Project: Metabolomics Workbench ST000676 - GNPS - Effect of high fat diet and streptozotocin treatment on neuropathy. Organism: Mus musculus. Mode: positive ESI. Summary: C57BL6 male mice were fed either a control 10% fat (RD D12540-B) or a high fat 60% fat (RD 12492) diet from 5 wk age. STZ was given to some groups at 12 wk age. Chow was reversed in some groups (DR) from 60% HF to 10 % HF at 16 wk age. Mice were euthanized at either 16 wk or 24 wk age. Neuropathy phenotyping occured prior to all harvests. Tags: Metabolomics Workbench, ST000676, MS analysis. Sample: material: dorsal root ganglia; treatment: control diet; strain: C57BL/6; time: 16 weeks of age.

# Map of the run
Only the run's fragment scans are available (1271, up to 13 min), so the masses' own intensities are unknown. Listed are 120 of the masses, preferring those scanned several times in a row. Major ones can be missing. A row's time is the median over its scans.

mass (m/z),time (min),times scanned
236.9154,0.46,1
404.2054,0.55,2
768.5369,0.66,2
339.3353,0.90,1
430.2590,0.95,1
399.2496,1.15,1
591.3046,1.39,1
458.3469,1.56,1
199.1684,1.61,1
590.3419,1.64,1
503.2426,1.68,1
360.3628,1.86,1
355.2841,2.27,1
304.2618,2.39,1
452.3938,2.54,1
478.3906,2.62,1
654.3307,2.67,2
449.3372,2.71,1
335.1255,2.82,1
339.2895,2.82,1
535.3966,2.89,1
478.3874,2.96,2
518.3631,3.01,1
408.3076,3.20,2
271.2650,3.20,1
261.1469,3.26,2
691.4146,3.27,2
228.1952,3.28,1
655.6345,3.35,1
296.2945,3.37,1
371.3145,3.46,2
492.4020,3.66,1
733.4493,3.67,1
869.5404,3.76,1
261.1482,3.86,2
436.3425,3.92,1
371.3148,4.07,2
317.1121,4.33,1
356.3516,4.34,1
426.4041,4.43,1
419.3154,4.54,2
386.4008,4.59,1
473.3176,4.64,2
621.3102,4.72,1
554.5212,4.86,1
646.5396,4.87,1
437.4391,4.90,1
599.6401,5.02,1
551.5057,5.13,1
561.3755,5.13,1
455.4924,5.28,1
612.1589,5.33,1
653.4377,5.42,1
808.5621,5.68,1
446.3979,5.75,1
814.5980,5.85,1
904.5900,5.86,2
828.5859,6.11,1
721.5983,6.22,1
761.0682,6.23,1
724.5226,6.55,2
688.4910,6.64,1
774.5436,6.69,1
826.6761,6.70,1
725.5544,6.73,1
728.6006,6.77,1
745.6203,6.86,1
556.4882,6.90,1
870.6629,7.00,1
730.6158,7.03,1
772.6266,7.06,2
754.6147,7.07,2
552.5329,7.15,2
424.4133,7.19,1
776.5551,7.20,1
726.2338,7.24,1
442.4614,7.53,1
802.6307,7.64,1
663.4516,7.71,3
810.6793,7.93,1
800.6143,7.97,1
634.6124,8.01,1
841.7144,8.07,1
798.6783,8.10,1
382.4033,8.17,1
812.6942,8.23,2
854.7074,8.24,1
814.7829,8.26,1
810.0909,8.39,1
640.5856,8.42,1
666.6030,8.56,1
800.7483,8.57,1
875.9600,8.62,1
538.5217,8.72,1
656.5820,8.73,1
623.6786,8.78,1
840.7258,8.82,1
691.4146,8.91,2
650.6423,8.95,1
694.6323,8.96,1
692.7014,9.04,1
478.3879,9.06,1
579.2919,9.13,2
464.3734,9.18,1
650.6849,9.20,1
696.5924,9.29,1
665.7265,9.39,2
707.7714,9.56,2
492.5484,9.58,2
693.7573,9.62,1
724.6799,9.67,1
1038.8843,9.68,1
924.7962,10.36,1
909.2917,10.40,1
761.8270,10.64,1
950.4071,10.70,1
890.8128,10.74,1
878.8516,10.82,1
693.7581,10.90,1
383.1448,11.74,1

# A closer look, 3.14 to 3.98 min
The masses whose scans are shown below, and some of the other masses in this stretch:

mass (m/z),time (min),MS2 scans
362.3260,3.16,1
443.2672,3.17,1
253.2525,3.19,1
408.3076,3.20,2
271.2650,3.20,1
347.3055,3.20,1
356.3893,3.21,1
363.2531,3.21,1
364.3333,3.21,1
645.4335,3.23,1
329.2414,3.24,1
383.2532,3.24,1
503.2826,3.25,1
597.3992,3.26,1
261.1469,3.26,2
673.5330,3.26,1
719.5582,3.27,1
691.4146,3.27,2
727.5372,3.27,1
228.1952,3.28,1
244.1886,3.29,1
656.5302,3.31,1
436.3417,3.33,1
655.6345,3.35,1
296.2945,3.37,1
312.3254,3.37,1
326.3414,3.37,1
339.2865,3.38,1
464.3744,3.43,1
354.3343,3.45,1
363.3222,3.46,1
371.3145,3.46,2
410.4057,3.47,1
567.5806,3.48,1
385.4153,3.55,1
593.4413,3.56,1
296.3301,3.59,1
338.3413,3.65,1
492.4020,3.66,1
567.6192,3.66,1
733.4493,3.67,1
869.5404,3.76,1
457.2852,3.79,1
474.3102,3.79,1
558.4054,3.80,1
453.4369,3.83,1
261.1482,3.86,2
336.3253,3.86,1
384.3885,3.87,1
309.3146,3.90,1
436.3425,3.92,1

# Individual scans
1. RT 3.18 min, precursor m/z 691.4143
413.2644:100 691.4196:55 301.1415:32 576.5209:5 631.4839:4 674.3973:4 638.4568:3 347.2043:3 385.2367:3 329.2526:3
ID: Ion C40H60NaO8+, likely [M+Na]+ of C40H60O8; structure open.
Assigned peaks:
  691.4196: C40H60NaO8+ (precursor)
  413.2644: C24H38NaO4+

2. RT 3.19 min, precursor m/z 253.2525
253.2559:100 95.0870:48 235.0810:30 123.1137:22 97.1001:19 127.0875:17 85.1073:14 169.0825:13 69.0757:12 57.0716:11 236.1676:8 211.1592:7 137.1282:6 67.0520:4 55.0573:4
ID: Fragments with one fitting formula: 97.1001 C7H13+. No confident formula. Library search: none.

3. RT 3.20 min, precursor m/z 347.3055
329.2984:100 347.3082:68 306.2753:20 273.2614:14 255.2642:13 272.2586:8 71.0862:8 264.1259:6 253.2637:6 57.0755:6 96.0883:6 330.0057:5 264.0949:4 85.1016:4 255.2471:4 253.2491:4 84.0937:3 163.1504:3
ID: Ion formula probably C20H41O4+. What was isolated is the M+2 isotope of that ion.

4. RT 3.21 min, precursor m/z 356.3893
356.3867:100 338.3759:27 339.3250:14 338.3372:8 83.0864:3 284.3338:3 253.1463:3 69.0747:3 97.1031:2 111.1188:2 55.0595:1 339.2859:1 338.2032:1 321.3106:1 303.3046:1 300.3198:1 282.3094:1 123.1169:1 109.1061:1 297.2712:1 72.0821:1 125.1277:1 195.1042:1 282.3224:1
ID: Ion formula probably C23H50NO+. This scan alone may not settle the call.

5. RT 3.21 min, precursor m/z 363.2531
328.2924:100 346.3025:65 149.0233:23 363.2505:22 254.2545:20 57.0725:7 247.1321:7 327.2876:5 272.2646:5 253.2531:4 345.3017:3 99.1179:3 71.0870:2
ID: Ion formula probably C22H35O4+. Much of the strong signal is not assigned to this ion.

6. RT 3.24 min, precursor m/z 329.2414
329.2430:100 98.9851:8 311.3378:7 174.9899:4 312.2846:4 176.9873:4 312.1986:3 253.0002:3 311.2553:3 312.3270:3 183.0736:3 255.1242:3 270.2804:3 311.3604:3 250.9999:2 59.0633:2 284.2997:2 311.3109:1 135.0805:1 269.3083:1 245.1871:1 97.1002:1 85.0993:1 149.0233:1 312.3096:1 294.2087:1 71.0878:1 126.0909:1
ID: Fragments with one fitting formula: 97.1002 C7H13+. No confident formula. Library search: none.

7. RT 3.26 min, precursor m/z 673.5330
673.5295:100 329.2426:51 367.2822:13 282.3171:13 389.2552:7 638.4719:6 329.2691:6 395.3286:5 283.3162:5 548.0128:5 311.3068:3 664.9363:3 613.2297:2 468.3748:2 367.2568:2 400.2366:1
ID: Ranked ion formulas (unconfirmed): C37H73N2O8+, score 0.12. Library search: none.

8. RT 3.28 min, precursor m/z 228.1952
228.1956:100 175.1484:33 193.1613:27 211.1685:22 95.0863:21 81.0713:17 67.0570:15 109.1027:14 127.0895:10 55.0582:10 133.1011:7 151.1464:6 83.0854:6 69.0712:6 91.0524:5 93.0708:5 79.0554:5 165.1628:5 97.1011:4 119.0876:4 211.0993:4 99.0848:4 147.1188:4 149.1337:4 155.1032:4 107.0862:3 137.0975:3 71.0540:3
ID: The ion is C13H26NO2+. This scan alone may not settle the call.

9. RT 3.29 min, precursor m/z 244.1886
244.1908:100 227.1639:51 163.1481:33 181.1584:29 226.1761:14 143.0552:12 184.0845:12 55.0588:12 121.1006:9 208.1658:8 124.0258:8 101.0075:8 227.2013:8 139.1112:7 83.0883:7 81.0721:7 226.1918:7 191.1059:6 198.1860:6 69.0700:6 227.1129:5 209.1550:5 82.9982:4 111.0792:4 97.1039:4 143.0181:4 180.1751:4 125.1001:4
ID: Ion formula probably C13H26NO3+. Another ion of the same compound would help confirm this.
Assigned peaks:
  244.1908: C13H26NO3+ (precursor)
  227.1639: C13H23O3+ loss of NH3
  198.1860: C12H24NO+ loss of CH2O2
  181.1584: C12H21O+ loss of CH5NO2
  180.1751: C12H22N+ loss of CH2O2 + H2O
  163.1481: C12H19+
  139.1112: C9H15O+
  121.1006: C9H13+
  69.0700: C5H9+

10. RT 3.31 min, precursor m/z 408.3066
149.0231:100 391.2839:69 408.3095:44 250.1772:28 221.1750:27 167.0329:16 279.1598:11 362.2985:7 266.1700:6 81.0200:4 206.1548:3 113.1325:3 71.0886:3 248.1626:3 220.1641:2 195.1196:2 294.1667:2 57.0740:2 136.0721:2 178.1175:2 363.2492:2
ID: Ion C24H42NO4+, likely [M+NH4]+ of C24H38O4; structure open. Likely class: Benzene and substituted derivatives.
Assigned peaks:
  408.3095: C24H42NO4+ (precursor)
  391.2839: C24H39O4+ loss of NH3
  279.1598: C16H23O4+
  221.1750: C11H25O4+
  167.0329: C8H7O4+
  149.0231: C8H5O3+

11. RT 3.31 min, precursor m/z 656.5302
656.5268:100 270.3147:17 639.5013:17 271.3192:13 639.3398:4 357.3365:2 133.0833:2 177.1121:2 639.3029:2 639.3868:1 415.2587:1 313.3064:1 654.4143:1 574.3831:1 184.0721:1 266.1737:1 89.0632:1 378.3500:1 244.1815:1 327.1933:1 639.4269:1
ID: Ion formula probably C34H74NO10+.
Assigned peaks:
  656.5268: C34H74NO10+ (precursor)
  639.5013: C34H71O10+ loss of NH3
  357.3365: C22H45O3+
  270.3147: C18H40N+

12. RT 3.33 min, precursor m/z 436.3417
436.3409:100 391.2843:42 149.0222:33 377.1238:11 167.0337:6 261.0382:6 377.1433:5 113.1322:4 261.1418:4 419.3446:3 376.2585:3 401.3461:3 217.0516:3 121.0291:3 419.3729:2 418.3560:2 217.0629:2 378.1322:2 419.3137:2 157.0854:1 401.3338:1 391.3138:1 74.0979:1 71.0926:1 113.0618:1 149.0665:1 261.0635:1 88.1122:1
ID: Ion C26H46NO4+, likely [M+NH4]+ of C26H42O4; structure open. Likely class: Benzene and substituted derivatives.
Assigned peaks:
  436.3409: C26H46NO4+ (precursor)
  391.2843: C24H39O4+ loss of C2H7N
  167.0337: C8H7O4+
  149.0222: C8H5O3+
  121.0291: C7H5O2+
  113.1322: C8H17+

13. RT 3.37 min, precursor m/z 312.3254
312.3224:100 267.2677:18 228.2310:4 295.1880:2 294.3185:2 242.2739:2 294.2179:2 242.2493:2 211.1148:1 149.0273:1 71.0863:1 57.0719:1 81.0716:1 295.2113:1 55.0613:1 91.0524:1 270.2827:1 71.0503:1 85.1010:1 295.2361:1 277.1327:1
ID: Neutral losses: C2H7N to 267.2677. Ranked ion formulas (unconfirmed): C20H42NO+, score 0.94. The first would be C20H41NO as [M+H]+. Assuming C20H42NO+: fragment formulas: 267.2677 C18H35O+, 228.2310 C14H30NO+, 71.0863 C5H11+. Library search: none.

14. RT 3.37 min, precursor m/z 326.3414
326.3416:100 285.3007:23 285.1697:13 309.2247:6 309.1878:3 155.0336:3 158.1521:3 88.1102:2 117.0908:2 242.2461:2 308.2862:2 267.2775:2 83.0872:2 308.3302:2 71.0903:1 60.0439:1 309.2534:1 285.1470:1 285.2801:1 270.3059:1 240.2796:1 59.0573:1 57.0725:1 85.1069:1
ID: Ion formula probably C21H44NO+. The call may need more than this one scan.

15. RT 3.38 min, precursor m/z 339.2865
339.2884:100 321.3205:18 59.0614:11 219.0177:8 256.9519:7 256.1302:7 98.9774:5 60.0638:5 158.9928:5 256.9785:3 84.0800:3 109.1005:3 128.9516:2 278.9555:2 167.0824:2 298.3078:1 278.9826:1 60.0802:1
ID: Fragments with one fitting formula: 109.1005 C8H13+, 84.0800 C5H10N+, 60.0802 C3H10N+, 59.0614 C2H7N2+. Often a marker: 84.0800 (lysine or pipecolate immonium); isomers are possible. No confident formula. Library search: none.

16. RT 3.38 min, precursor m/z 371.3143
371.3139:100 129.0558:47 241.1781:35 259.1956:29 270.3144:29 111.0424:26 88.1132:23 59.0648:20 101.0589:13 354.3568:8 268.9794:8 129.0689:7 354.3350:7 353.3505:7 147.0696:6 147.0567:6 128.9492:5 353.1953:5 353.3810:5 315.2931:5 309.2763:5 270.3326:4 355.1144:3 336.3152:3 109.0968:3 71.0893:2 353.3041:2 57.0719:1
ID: Ion C22H43O4+, likely [M+H]+ of C22H42O4; structure open.

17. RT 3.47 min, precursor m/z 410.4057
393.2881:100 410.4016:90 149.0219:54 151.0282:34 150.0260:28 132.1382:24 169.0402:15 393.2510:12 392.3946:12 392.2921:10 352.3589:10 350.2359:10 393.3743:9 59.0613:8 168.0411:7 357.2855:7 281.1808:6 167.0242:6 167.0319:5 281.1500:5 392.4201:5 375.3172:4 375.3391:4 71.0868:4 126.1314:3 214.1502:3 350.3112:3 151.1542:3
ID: Neutral losses: H2O to 392.3946. Fragments with one fitting formula: 132.1382 C7H18NO+, 59.0613 C2H7N2+. No confident formula. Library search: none.

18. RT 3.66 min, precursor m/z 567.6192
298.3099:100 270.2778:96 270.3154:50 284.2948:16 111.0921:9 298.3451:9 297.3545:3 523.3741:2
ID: Fragments with one fitting formula: 111.0921 C6H11N2+. Ranked ion formulas (unconfirmed): C37H79N2O+, score 0.34. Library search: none.

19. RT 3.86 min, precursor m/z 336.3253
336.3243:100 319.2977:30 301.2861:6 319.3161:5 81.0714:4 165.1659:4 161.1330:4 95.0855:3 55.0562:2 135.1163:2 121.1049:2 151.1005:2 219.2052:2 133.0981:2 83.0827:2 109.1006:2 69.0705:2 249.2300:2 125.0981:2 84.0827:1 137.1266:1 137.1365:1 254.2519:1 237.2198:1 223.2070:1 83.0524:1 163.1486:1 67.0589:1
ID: The ion is C22H42NO+.
Assigned peaks:
  336.3243: C22H42NO+ (precursor)
  319.2977: C22H39O+ loss of NH3
  161.1330: C12H17+
  135.1163: C10H15+
  109.1006: C8H13+
  95.0855: C7H11+
  69.0705: C5H9+

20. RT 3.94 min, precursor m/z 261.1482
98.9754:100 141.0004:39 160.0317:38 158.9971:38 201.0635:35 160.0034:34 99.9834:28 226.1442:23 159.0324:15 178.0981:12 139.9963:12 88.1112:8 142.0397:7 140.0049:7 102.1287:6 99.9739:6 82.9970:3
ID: Fragments with one fitting formula: 102.1287 C6H16N+, 88.1112 C5H14N+. No confident formula. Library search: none.

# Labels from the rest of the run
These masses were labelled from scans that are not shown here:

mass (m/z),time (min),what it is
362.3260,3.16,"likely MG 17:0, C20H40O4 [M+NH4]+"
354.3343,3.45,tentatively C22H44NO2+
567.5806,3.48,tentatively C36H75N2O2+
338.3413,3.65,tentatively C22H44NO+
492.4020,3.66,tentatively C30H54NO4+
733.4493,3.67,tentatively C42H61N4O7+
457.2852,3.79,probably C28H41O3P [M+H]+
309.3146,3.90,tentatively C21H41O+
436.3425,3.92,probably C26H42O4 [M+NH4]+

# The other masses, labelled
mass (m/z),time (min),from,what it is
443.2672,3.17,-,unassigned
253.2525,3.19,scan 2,unassigned
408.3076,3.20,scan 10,probably C24H38O4 [M+NH4]+
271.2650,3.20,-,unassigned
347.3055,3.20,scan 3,perhaps an isotope peak of C20H41O4+
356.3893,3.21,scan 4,tentatively C23H50NO+
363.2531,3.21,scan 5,tentatively C22H35O4+ (the spectrum may be mixed)
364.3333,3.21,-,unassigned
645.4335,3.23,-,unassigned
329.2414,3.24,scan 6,unassigned
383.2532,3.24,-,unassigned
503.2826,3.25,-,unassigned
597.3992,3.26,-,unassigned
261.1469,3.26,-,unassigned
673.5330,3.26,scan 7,unassigned
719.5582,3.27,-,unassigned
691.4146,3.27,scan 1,probably C40H60O8 [M+Na]+
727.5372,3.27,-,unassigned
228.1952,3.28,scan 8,probably C13H26NO2+
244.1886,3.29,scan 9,tentatively C13H26NO3+
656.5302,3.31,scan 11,tentatively C34H74NO10+
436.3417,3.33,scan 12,probably C26H42O4 [M+NH4]+
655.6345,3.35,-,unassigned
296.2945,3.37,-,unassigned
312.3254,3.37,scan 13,unassigned
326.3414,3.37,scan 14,tentatively C21H44NO+
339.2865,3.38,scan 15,unassigned
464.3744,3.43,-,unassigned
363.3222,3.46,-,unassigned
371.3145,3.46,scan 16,probably C22H42O4 [M+H]+
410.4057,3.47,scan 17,unassigned
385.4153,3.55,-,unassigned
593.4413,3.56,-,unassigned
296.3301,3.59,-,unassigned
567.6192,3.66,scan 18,unassigned
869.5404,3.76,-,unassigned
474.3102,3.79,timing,probably [M+NH4]+ of the molecule that gives 457.2852 (C28H41O3P)
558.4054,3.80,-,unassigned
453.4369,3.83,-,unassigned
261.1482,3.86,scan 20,unassigned
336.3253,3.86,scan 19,C22H42NO+
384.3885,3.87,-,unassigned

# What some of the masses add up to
- At 3.79 min, 2 masses probably come from one molecule, C28H41O3P: 457.2852 [M+H]+ and 474.3102 [M+NH4]+.